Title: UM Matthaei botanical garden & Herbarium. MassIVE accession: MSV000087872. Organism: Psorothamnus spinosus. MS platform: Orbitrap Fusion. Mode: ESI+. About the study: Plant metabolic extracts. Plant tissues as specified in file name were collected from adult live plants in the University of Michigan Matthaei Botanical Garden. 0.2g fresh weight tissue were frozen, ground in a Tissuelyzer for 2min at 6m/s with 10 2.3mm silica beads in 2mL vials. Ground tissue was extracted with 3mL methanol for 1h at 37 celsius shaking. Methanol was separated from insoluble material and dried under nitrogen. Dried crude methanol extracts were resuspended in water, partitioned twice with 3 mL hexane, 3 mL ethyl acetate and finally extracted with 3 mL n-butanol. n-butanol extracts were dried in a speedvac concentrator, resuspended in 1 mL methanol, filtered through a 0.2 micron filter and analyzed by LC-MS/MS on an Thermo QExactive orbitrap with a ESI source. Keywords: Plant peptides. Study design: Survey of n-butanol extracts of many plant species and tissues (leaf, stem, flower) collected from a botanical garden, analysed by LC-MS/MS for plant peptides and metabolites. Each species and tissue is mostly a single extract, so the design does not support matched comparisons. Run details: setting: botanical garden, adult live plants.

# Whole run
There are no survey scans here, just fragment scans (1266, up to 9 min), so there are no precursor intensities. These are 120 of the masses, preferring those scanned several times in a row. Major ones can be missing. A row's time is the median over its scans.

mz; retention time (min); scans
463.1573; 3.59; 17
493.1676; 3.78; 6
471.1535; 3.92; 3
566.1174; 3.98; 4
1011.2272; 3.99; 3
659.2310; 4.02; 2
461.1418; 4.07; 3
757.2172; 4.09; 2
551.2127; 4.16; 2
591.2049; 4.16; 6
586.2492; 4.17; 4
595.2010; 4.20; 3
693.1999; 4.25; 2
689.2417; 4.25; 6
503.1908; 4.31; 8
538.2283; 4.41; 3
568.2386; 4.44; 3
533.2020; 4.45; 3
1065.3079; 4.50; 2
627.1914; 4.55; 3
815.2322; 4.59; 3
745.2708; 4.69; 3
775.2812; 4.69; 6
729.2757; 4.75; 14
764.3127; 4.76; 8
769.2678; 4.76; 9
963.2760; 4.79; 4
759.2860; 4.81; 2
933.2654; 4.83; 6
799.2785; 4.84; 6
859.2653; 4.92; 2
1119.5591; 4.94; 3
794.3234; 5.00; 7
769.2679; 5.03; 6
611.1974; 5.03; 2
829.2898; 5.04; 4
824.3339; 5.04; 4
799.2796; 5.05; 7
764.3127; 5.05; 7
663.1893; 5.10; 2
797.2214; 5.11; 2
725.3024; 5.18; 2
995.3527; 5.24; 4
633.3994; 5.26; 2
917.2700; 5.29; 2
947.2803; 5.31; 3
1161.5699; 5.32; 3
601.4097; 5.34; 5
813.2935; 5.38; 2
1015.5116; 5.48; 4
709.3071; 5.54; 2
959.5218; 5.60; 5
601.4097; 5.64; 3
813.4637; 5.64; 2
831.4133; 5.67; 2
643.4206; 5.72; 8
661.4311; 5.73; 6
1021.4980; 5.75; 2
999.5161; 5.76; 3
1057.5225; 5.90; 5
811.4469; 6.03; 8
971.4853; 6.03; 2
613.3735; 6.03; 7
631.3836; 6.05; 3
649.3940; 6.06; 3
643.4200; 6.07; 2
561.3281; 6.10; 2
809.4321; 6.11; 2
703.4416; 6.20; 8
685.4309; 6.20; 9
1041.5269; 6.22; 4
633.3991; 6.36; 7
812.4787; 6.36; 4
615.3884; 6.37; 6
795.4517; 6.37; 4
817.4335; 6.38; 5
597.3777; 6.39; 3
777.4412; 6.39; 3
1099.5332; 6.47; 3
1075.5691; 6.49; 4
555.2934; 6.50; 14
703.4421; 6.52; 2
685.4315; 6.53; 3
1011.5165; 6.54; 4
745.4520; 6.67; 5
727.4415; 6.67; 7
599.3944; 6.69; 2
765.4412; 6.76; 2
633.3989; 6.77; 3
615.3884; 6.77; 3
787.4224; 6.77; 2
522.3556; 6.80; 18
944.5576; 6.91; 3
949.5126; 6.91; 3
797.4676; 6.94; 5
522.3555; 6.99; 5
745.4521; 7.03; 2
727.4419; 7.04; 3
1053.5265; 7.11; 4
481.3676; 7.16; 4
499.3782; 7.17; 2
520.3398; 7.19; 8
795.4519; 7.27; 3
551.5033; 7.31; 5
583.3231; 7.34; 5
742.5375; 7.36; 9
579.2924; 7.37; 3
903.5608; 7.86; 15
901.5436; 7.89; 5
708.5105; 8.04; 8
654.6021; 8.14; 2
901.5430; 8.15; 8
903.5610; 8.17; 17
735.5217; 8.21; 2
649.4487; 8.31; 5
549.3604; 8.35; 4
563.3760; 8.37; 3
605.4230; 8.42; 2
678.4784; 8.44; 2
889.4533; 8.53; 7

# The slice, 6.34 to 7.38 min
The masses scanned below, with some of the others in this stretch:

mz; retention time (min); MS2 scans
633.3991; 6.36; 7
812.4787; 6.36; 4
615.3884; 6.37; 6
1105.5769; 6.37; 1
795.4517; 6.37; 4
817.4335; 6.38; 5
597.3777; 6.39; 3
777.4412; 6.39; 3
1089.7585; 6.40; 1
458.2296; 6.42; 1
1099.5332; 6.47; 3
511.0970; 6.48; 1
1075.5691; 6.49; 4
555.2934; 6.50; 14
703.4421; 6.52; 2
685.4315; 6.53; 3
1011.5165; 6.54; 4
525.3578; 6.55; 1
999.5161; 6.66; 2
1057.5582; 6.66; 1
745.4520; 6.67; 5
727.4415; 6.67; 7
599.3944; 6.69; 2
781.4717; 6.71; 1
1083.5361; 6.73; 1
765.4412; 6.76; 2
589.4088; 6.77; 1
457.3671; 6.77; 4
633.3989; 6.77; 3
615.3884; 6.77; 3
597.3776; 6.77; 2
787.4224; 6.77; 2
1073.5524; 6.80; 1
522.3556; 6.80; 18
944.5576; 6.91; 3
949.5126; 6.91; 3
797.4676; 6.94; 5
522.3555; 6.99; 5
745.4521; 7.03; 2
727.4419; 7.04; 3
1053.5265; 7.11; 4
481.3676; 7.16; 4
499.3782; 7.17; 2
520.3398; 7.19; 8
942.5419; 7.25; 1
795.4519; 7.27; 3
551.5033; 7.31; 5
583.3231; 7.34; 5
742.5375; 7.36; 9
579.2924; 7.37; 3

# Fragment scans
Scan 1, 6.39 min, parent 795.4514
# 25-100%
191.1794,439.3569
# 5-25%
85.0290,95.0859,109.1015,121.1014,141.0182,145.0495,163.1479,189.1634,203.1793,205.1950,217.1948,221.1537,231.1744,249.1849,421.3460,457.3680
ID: Assigned product ions: 439.3569 C30H47O2+, 249.1849 C16H25O2+, 191.1794 C14H23+. [M+H]+ of C42H66O14; a weak lead is CC1(C)CCC2(C(=O)O)CCC3(C)C(=CCC4C5(C)CCC(OC6OC(CO)C(O)C(O)C6OC6OC(C(=O)O)C(O)C(O)C6O)C(C)(C)C5CCC43C)C2C1 or something close to it. (p = 0.51)

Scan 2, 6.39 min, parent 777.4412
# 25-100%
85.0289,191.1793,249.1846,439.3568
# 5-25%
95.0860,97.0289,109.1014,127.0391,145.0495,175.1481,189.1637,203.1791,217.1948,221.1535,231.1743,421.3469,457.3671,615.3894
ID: Appears at about the same time as scan 1, and the two masses fit one molecule, C42H66O14, as [M+H]+ there and [M+H-H2O]+ here. The ion is then C42H65O13+.

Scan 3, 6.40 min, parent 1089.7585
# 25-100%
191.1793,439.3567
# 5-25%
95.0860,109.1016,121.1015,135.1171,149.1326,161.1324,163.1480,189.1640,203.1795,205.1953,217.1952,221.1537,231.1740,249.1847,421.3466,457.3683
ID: Small ions: 161.1324 C12H17+, 149.1326 C11H17+, 121.1015 C9H13+, 109.1016 C8H13+, 95.0860 C7H11+.

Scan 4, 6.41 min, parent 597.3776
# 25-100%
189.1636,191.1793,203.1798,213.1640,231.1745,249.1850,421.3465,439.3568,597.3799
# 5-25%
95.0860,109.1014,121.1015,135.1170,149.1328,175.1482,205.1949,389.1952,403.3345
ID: Fragments: 439.3568 C30H47O2+, 191.1793 C14H23+. Ion formula probably C36H53O7+. (p = 0.83)

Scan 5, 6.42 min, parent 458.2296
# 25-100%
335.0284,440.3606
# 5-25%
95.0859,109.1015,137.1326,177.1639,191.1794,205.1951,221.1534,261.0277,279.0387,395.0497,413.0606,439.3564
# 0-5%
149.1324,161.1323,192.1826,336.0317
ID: Small ions: 137.1326 C10H17+, 109.1015 C8H13+, 95.0859 C7H11+.

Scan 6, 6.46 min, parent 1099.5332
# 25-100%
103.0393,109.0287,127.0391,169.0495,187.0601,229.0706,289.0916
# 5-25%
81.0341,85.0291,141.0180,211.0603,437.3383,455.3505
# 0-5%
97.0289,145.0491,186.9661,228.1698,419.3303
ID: Fragments: 289.0916 C12H17O8+, 229.0706 C10H13O6+, 169.0495 C8H9O4+, 127.0391 C6H7O3+, 109.0287 C6H5O2+, 103.0393 C4H7O3+. Ion formula C54H83O23+; adduct and structure open. (p = 0.97)

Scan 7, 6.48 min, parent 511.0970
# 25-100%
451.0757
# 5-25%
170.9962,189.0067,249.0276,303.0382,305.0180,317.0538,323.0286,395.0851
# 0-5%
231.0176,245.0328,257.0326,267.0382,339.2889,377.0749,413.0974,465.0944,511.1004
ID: Tentative formulas, best first: C24H19N2O11+, score 0.17. Precursor loses C2H4O2 to 451.0757.

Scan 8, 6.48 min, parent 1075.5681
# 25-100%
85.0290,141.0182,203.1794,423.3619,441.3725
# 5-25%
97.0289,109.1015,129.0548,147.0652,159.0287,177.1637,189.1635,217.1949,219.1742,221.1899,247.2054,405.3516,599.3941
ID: [M+H]+ of C53H86O22; probably CC1OC(OC2CC(C)(C)CC3C4=CCC5C6(C)CCC(OC7OC(C(=O)O)C(O)C(O)C7OC7OC(CO)C(O)C(O)C7OC7OCC(O)C(O)C7O)C(C)(CO)C6CCC5(C)C4(C)CCC23C)C(O)C(O)C1O or a near isomer. (p = 0.83)

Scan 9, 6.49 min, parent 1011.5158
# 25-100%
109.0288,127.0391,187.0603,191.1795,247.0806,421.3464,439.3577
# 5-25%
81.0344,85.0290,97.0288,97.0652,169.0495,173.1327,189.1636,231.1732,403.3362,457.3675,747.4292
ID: Peaks explained: 127.0391 C6H7O3+, 109.0288 C6H5O2+. Ion formula probably C51H79O20+. (p = 0.81)

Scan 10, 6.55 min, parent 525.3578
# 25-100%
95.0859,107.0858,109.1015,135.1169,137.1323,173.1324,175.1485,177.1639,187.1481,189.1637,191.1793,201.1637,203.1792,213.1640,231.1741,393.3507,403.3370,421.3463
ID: Peaks explained: 421.3463 C30H45O+, 393.3507 C29H45+, 213.1640 C16H21+, 203.1792 C15H23+, 191.1793 C14H23+, 189.1637 C14H21+. Ion formula probably C33H49O5+. (p = 0.89)

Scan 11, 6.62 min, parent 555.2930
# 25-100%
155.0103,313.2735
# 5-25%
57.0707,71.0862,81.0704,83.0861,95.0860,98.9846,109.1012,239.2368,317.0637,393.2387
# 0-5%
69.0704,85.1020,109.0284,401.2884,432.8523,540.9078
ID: Assigned product ions: 313.2735 C19H37O3+, 239.2368 C16H31O+, 155.0103 C3H8O5P+. Tentatively the lipid LPI 16:0 (C25H49O12P, [M+H-H2O]+). (p = 0.68)

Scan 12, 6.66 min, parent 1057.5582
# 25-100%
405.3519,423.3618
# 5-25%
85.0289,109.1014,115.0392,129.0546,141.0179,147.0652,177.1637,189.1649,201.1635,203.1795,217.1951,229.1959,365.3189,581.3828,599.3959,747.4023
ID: Fragment formulas: 423.3618 C30H47O+, 405.3519 C30H45+, 203.1795 C15H23+. Ion formula C53H85O21+; adduct and structure open. (p = 0.94)

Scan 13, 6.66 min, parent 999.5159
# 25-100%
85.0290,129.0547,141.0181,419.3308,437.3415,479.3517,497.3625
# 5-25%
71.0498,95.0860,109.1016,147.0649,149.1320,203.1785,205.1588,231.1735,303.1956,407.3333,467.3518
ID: Peaks explained: 497.3625 C32H49O4+, 437.3415 C30H45O2+. Ion formula C50H79O20+; adduct and structure open. (p = 0.99) Likely class: Prenol lipids.

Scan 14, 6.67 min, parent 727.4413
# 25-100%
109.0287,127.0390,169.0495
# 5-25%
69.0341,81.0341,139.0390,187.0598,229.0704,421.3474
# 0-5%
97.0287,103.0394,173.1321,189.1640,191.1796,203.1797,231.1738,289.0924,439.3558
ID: Fragments: 229.0704 C10H13O6+, 169.0495 C8H9O4+, 127.0390 C6H7O3+, 109.0287 C6H5O2+. Ion formula probably C42H63O10+. (p = 0.84)

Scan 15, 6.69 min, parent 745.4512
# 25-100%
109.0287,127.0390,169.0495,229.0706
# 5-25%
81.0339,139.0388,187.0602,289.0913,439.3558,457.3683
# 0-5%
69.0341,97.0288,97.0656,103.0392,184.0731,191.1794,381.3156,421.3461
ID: Assigned product ions: 169.0495 C8H9O4+, 109.0287 C6H5O2+. Ion C42H65O11+, likely [M+H]+ of C42H64O11; structure open. (p = 0.91)

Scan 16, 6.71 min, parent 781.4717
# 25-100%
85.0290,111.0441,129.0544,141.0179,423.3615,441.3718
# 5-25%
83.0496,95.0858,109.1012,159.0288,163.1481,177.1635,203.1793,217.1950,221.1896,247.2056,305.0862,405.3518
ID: Assigned ions: 441.3718 C30H49O2+, 423.3615 C30H47O+, 85.0290 C4H5O2+. Ion C42H69O13+, likely [M+H]+ of C42H68O13; structure open. (p = 0.98) Likely class: Prenol lipids.

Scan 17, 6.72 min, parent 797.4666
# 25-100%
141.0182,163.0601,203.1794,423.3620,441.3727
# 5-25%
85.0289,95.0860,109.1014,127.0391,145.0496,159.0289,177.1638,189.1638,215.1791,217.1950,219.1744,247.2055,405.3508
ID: [M+H]+ of C42H68O14; a weak lead is Soyasaponin III, CC1(C)CC(O)C2(C)CCC3(C)C(=CCC4C5(C)CCC(OC6OC(C(=O)O)C(O)C(O)C6OC6OC(CO)C(O)C(O)C6O)C(C)(CO)C5CCC43C)C2C1 or something close to it. (p = 0.52).
Candidates for C42H68O14 [M+H]+, with the chance of each:
  Soyasaponin III, CC1(C)CC(O)C2(C)CCC3(C)C(=CCC4C5(C)CCC(OC6OC(C(=O)O)C(O)C(O)C6OC6OC(CO)C(O)C(O)C6O)C(C)(CO)C5CCC43C)C2C1 (0.29)
  something else (0.71)

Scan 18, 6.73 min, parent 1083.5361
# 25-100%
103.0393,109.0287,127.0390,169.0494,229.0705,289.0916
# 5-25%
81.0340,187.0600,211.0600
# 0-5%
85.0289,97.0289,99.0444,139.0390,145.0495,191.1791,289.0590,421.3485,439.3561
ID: Ion formula probably C54H83O22+. Another ion of the same compound would help confirm this. (p = 0.87)

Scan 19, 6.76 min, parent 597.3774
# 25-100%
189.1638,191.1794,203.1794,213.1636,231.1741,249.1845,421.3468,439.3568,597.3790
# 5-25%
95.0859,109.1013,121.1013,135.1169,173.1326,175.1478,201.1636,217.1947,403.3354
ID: Assigned ions: 439.3568 C30H47O2+, 421.3468 C30H45O+, 249.1845 C16H25O2+, 231.1741 C16H23O+, 191.1794 C14H23+, 189.1638 C14H21+. Ion formula probably C36H53O7+. (p = 0.83)

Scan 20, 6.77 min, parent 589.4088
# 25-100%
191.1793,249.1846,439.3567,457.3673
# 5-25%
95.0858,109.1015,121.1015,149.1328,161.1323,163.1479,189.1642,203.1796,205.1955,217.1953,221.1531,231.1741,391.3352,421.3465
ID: Ion C35H57O7+, likely [M+H]+ of C35H56O7; structure open. (p = 0.83). Likely class: Prenol lipids.
Candidates for C35H56O7 [M+H]+, with the chance of each:
  CC1(C)CCC2(C(=O)O)CCC3(C)C(=CCC4C5(C)CCC(OC6OCC(O)C(O)C6O)C(C)(C)C5CCC43C)C2C1 (0.19)
  C=C(C)C1CCC2(C(=O)O)CCC3(C)C(CCC4C5(C)CCC(OC6OC(CO)C(O)C6O)C(C)(C)C5CCC43C)C12 (0.05)
  C=C(C)C1CCC2(C(=O)O)CCC3(C)C(CCC4C5(C)CCC(OC6OCC(O)C(O)C6O)C(C)(C)C5CCC43C)C12 (0.05)
  Sanguisorbin B, CC1CCC2(C(=O)O)CCC3(C)C(=CCC4C5(C)CCC(OC6OCC(O)C(O)C6O)C(C)(C)C5CCC43C)C2C1C (0.04)
  something else (0.67)

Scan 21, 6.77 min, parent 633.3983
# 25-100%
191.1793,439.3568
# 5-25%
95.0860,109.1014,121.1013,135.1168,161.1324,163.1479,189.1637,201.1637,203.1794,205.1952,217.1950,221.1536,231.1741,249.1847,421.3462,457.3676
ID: Assigned ions: 439.3568 C30H47O2+, 249.1847 C16H25O2+, 191.1793 C14H23+. Ion C36H57O9+, likely [M+H]+ of C36H56O9; structure open. (p = 0.75)

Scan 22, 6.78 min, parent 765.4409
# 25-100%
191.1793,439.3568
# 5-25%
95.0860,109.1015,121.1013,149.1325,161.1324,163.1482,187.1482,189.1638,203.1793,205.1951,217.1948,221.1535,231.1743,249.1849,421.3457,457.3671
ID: Peaks explained: 457.3671 C30H49O3+, 439.3568 C30H47O2+, 421.3457 C30H45O+, 249.1849 C16H25O2+, 203.1793 C15H23+, 191.1793 C14H23+. Ion C41H65O13+, likely [M+H]+ of C41H64O13; structure open. (p = 0.76)

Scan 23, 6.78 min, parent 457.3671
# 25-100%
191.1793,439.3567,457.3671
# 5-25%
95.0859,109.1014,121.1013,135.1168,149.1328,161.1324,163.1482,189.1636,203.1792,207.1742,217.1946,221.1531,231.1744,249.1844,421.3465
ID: Fragment formulas: 439.3567 C30H47O2+, 191.1793 C14H23+. Level 3: related to the [M+H-H2O]+ ion of Obeticholic acid, CCC1C(O)C2C3CCC(C(C)CCC(=O)O)C3(C)CCC2C2(C)CCC(O)CC12, with +C4H6 (+54.0470 Da). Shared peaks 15, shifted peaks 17. Ion formula C30H49O3+. The formula is firmer than the structure.

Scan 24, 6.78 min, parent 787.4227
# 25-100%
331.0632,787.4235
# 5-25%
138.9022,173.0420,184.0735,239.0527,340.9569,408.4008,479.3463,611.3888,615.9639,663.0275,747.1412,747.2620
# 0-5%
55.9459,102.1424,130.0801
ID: Elutes with scan 22, and together they fit one molecule, C41H64O13, as [M+H]+ there and [M+Na]+ here. That would make the ion C41H64NaO13+.

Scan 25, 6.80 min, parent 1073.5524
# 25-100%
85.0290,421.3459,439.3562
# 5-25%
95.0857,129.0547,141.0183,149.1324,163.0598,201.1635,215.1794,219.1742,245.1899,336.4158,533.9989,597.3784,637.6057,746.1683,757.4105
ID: Assigned ions: 439.3562 C30H47O2+, 421.3459 C30H45O+. Ion C53H85O22+, likely [M+H]+ of C53H84O22; structure open. (p = 0.89)

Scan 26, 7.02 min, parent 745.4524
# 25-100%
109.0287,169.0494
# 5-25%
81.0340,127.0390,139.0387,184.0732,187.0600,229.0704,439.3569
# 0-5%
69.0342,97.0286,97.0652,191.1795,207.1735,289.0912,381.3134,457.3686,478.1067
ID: Peaks explained: 439.3569 C30H47O2+, 229.0704 C10H13O6+, 187.0600 C8H11O5+, 169.0494 C8H9O4+, 127.0390 C6H7O3+, 109.0287 C6H5O2+. Ion C42H65O11+, likely [M+H]+ of C42H64O11; structure open. (p = 0.91)

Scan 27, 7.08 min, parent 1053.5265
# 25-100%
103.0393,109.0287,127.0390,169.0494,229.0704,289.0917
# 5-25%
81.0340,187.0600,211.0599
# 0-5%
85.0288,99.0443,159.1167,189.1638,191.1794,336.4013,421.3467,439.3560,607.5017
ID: Fragment formulas: 289.0917 C12H17O8+, 229.0704 C10H13O6+, 169.0494 C8H9O4+, 127.0390 C6H7O3+, 109.0287 C6H5O2+, 103.0393 C4H7O3+. Ion formula C53H81O21+; adduct and structure open. (p = 0.93)

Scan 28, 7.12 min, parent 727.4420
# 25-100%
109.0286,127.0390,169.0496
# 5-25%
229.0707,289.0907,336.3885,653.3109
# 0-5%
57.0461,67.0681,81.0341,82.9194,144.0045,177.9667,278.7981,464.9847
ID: Elutes with scan 26, and the two masses fit one molecule, C42H64O11, as [M+H]+ there and [M+H-H2O]+ here. That would make the ion C42H63O10+.

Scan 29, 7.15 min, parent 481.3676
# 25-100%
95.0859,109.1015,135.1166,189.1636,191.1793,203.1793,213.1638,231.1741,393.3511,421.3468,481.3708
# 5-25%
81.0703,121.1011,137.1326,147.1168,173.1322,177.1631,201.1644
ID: Fragments: 421.3468 C30H45O+, 231.1741 C16H23O+, 213.1638 C16H21+, 203.1793 C15H23+, 191.1793 C14H23+, 189.1636 C14H21+. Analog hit: methyl betulonate | C=C(C)C1CCC2(C(=O)OC)CCC3(C)C(CCC4C5(C)CCC(=O)C(C)(C)C5CCC43C)C12 | [M+H-H2O]+ | delta +30.0106 | +CH2O. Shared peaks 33, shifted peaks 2. Ion formula C32H49O3+. The link is tentative.

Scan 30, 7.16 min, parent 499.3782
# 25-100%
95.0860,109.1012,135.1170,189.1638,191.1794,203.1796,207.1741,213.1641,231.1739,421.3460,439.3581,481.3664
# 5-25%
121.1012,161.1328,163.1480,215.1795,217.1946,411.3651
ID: Fragments: 421.3460 C30H45O+, 231.1739 C16H23O+, 207.1741 C14H23O+, 191.1794 C14H23+. Ion formula C32H51O4+; adduct and structure open. (p = 1.00)

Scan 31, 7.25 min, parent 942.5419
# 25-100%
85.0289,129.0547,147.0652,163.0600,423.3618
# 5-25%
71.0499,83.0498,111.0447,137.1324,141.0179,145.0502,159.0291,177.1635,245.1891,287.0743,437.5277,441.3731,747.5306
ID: Fragment formulas: 423.3618 C30H47O+, 129.0547 C6H9O3+. [M+NH4]+ of C48H76O17; a weak lead is CC1OC(OC2C(OC3C(OC4CCC5(C)C(CCC6(C)C5CC=C5C7CC(C)(C)CC(=O)C7(C)CCC56C)C4(C)C)OC(C(=O)O)C(O)C3O)OC(CO)C(O)C2O)C(O)C(O)C1O or something close to it. (p = 0.52). Likely class: Organooxygen compounds.
Candidates for C48H76O17 [M+NH4]+, with the chance of each:
  CC1OC(OC2C(OC3C(OC4CCC5(C)C(CCC6(C)C5CC=C5C7CC(C)(C)CC(=O)C7(C)CCC56C)C4(C)C)OC(C(=O)O)C(O)C3O)OC(CO)C(O)C2O)C(O)C(O)C1O (0.30)
  something else (0.70)

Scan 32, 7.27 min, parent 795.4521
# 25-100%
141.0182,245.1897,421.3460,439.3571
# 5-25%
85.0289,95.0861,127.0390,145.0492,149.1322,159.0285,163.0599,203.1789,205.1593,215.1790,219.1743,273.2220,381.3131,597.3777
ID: Assigned ions: 439.3571 C30H47O2+, 421.3460 C30H45O+, 141.0182 C6H5O4+. Ion C42H67O14+, likely [M+H]+ of C42H66O14; structure open. (p = 0.85).
Candidates for C42H66O14 [M+H]+, with the chance of each:
  CC1(C)CC(=O)C2(C)CCC3(C)C(=CCC4C5(C)CCC(OC6OC(C(=O)O)C(O)C(O)C6OC6OC(CO)C(O)C(O)C6O)C(C)(CO)C5CCC43C)C2C1 (0.11)
  something else (0.89)

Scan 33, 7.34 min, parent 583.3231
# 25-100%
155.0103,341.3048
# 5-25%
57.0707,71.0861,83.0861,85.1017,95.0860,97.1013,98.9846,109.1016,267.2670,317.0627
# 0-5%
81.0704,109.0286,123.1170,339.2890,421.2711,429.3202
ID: Assigned product ions: 341.3048 C21H41O3+, 155.0103 C3H8O5P+, 98.9846 H4O4P+, 95.0860 C7H11+. Likely the lipid LPI 18:0 (C27H53O12P, [M+H-H2O]+). (p = 0.79)

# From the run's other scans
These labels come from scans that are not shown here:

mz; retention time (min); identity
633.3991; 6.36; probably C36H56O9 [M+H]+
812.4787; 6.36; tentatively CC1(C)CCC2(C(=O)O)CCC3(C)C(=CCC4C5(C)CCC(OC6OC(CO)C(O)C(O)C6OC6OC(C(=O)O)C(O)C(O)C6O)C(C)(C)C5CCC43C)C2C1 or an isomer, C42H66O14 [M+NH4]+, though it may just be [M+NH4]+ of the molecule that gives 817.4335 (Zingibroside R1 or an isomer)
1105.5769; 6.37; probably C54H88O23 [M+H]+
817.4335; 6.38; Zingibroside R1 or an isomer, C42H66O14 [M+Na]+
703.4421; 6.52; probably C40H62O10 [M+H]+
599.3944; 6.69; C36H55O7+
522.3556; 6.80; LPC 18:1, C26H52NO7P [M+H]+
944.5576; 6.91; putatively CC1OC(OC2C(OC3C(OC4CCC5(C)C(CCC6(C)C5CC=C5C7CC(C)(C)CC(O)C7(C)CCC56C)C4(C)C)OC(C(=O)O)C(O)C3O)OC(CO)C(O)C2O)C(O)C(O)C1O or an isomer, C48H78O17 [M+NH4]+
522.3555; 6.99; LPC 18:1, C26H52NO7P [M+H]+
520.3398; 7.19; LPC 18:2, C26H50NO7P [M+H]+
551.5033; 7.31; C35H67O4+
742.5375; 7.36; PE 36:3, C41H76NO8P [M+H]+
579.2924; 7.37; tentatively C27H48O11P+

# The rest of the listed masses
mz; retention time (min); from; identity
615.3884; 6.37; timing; probably [M+H-H2O]+ of the molecule that gives 633.3991 (C36H56O9)
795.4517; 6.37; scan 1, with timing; tentatively CC1(C)CCC2(C(=O)O)CCC3(C)C(=CCC4C5(C)CCC(OC6OC(CO)C(O)C(O)C6OC6OC(C(=O)O)C(O)C(O)C6O)C(C)(C)C5CCC43C)C2C1 or an isomer, C42H66O14 [M+H]+, though it may just be [M+H]+ of the molecule that gives 817.4335 (Zingibroside R1 or an isomer)
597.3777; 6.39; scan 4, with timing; probably [M+H-2H2O]+ of the molecule that gives 633.3991 (C36H56O9)
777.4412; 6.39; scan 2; C42H65O13+
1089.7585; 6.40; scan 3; unassigned
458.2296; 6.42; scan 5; unassigned
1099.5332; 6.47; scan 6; C54H83O23+
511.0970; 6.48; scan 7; unassigned
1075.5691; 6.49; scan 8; likely CC1OC(OC2CC(C)(C)CC3C4=CCC5C6(C)CCC(OC7OC(C(=O)O)C(O)C(O)C7OC7OC(CO)C(O)C(O)C7OC7OCC(O)C(O)C7O)C(C)(CO)C6CCC5(C)C4(C)CCC23C)C(O)C(O)C1O or an isomer, C53H86O22 [M+H]+
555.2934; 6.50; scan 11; tentatively LPI 16:0, C25H49O12P [M+H-H2O]+
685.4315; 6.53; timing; probably [M+H-H2O]+ of the molecule that gives 703.4421 (C40H62O10)
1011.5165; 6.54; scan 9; tentatively C51H79O20+
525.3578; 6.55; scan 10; tentatively C33H49O5+
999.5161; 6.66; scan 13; C50H79O20+
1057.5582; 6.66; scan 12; C53H85O21+
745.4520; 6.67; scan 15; probably C42H64O11 [M+H]+
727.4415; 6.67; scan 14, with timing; probably [M+H-H2O]+ of the molecule that gives 745.4520 (C42H64O11)
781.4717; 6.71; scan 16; probably C42H68O13 [M+H]+
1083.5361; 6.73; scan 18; tentatively C54H83O22+
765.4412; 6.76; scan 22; probably C41H64O13 [M+H]+
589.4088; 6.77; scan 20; probably C35H56O7 [M+H]+
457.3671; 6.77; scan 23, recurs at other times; C30H49O3+ (perhaps background, or a peak's tail)
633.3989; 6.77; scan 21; probably C36H56O9 [M+H]+
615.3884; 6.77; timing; probably [M+H-H2O]+ of the molecule that gives 633.3989 (C36H56O9)
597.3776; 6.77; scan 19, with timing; probably [M+H-2H2O]+ of the molecule that gives 633.3989 (C36H56O9)
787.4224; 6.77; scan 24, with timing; probably [M+Na]+ of the molecule that gives 765.4412 (C41H64O13)
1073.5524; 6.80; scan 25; probably C53H84O22 [M+H]+
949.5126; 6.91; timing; probably [M+Na]+ of the molecule that gives 944.5576 (C48H78O17)
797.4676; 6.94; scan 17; tentatively Soyasaponin III or an isomer, C42H68O14 [M+H]+
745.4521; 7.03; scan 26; probably C42H64O11 [M+H]+
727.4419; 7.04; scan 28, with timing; probably [M+H-H2O]+ of the molecule that gives 745.4521 (C42H64O11)
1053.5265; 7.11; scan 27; C53H81O21+
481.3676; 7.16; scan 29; C32H49O3+
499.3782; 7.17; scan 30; C32H51O4+
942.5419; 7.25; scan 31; tentatively CC1OC(OC2C(OC3C(OC4CCC5(C)C(CCC6(C)C5CC=C5C7CC(C)(C)CC(=O)C7(C)CCC56C)C4(C)C)OC(C(=O)O)C(O)C3O)OC(CO)C(O)C2O)C(O)C(O)C1O or an isomer, C48H76O17 [M+NH4]+
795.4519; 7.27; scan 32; probably C42H66O14 [M+H]+
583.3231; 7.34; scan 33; likely LPI 18:0, C27H53O12P [M+H-H2O]+

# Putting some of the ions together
- At 6.36 min, 3 masses probably come from one molecule, C36H56O9: 633.3991 [M+H]+, 615.3884 [M+H-H2O]+ and 597.3777 [M+H-2H2O]+.
- At 6.52 min, 2 masses probably come from one molecule, C40H62O10: 703.4421 [M+H]+ and 685.4315 [M+H-H2O]+.
- At 6.67 min, 2 masses probably come from one molecule, C42H64O11: 745.4520 [M+H]+ and 727.4415 [M+H-H2O]+.
- At 6.76 min, 2 masses probably come from one molecule, C41H64O13: 765.4412 [M+H]+ and 787.4224 [M+Na]+.
- At 6.77 min, 3 masses probably come from one molecule, C36H56O9: 633.3989 [M+H]+, 615.3884 [M+H-H2O]+ and 597.3776 [M+H-2H2O]+.
- At 6.91 min, 2 masses probably come from one molecule, putatively CC1OC(OC2C(OC3C(OC4CCC5(C)C(CCC6(C)C5CC=C5C7CC(C)(C)CC(O)C7(C)CCC56C)C4(C)C)OC(C(=O)O)C(O)C3O)OC(CO)C(O)C2O)C(O)C(O)C1O or an isomer (C48H78O17): 944.5576 [M+NH4]+ and 949.5126 [M+Na]+.
- At 7.03 min, 2 masses probably come from one molecule, C42H64O11: 745.4521 [M+H]+ and 727.4419 [M+H-H2O]+.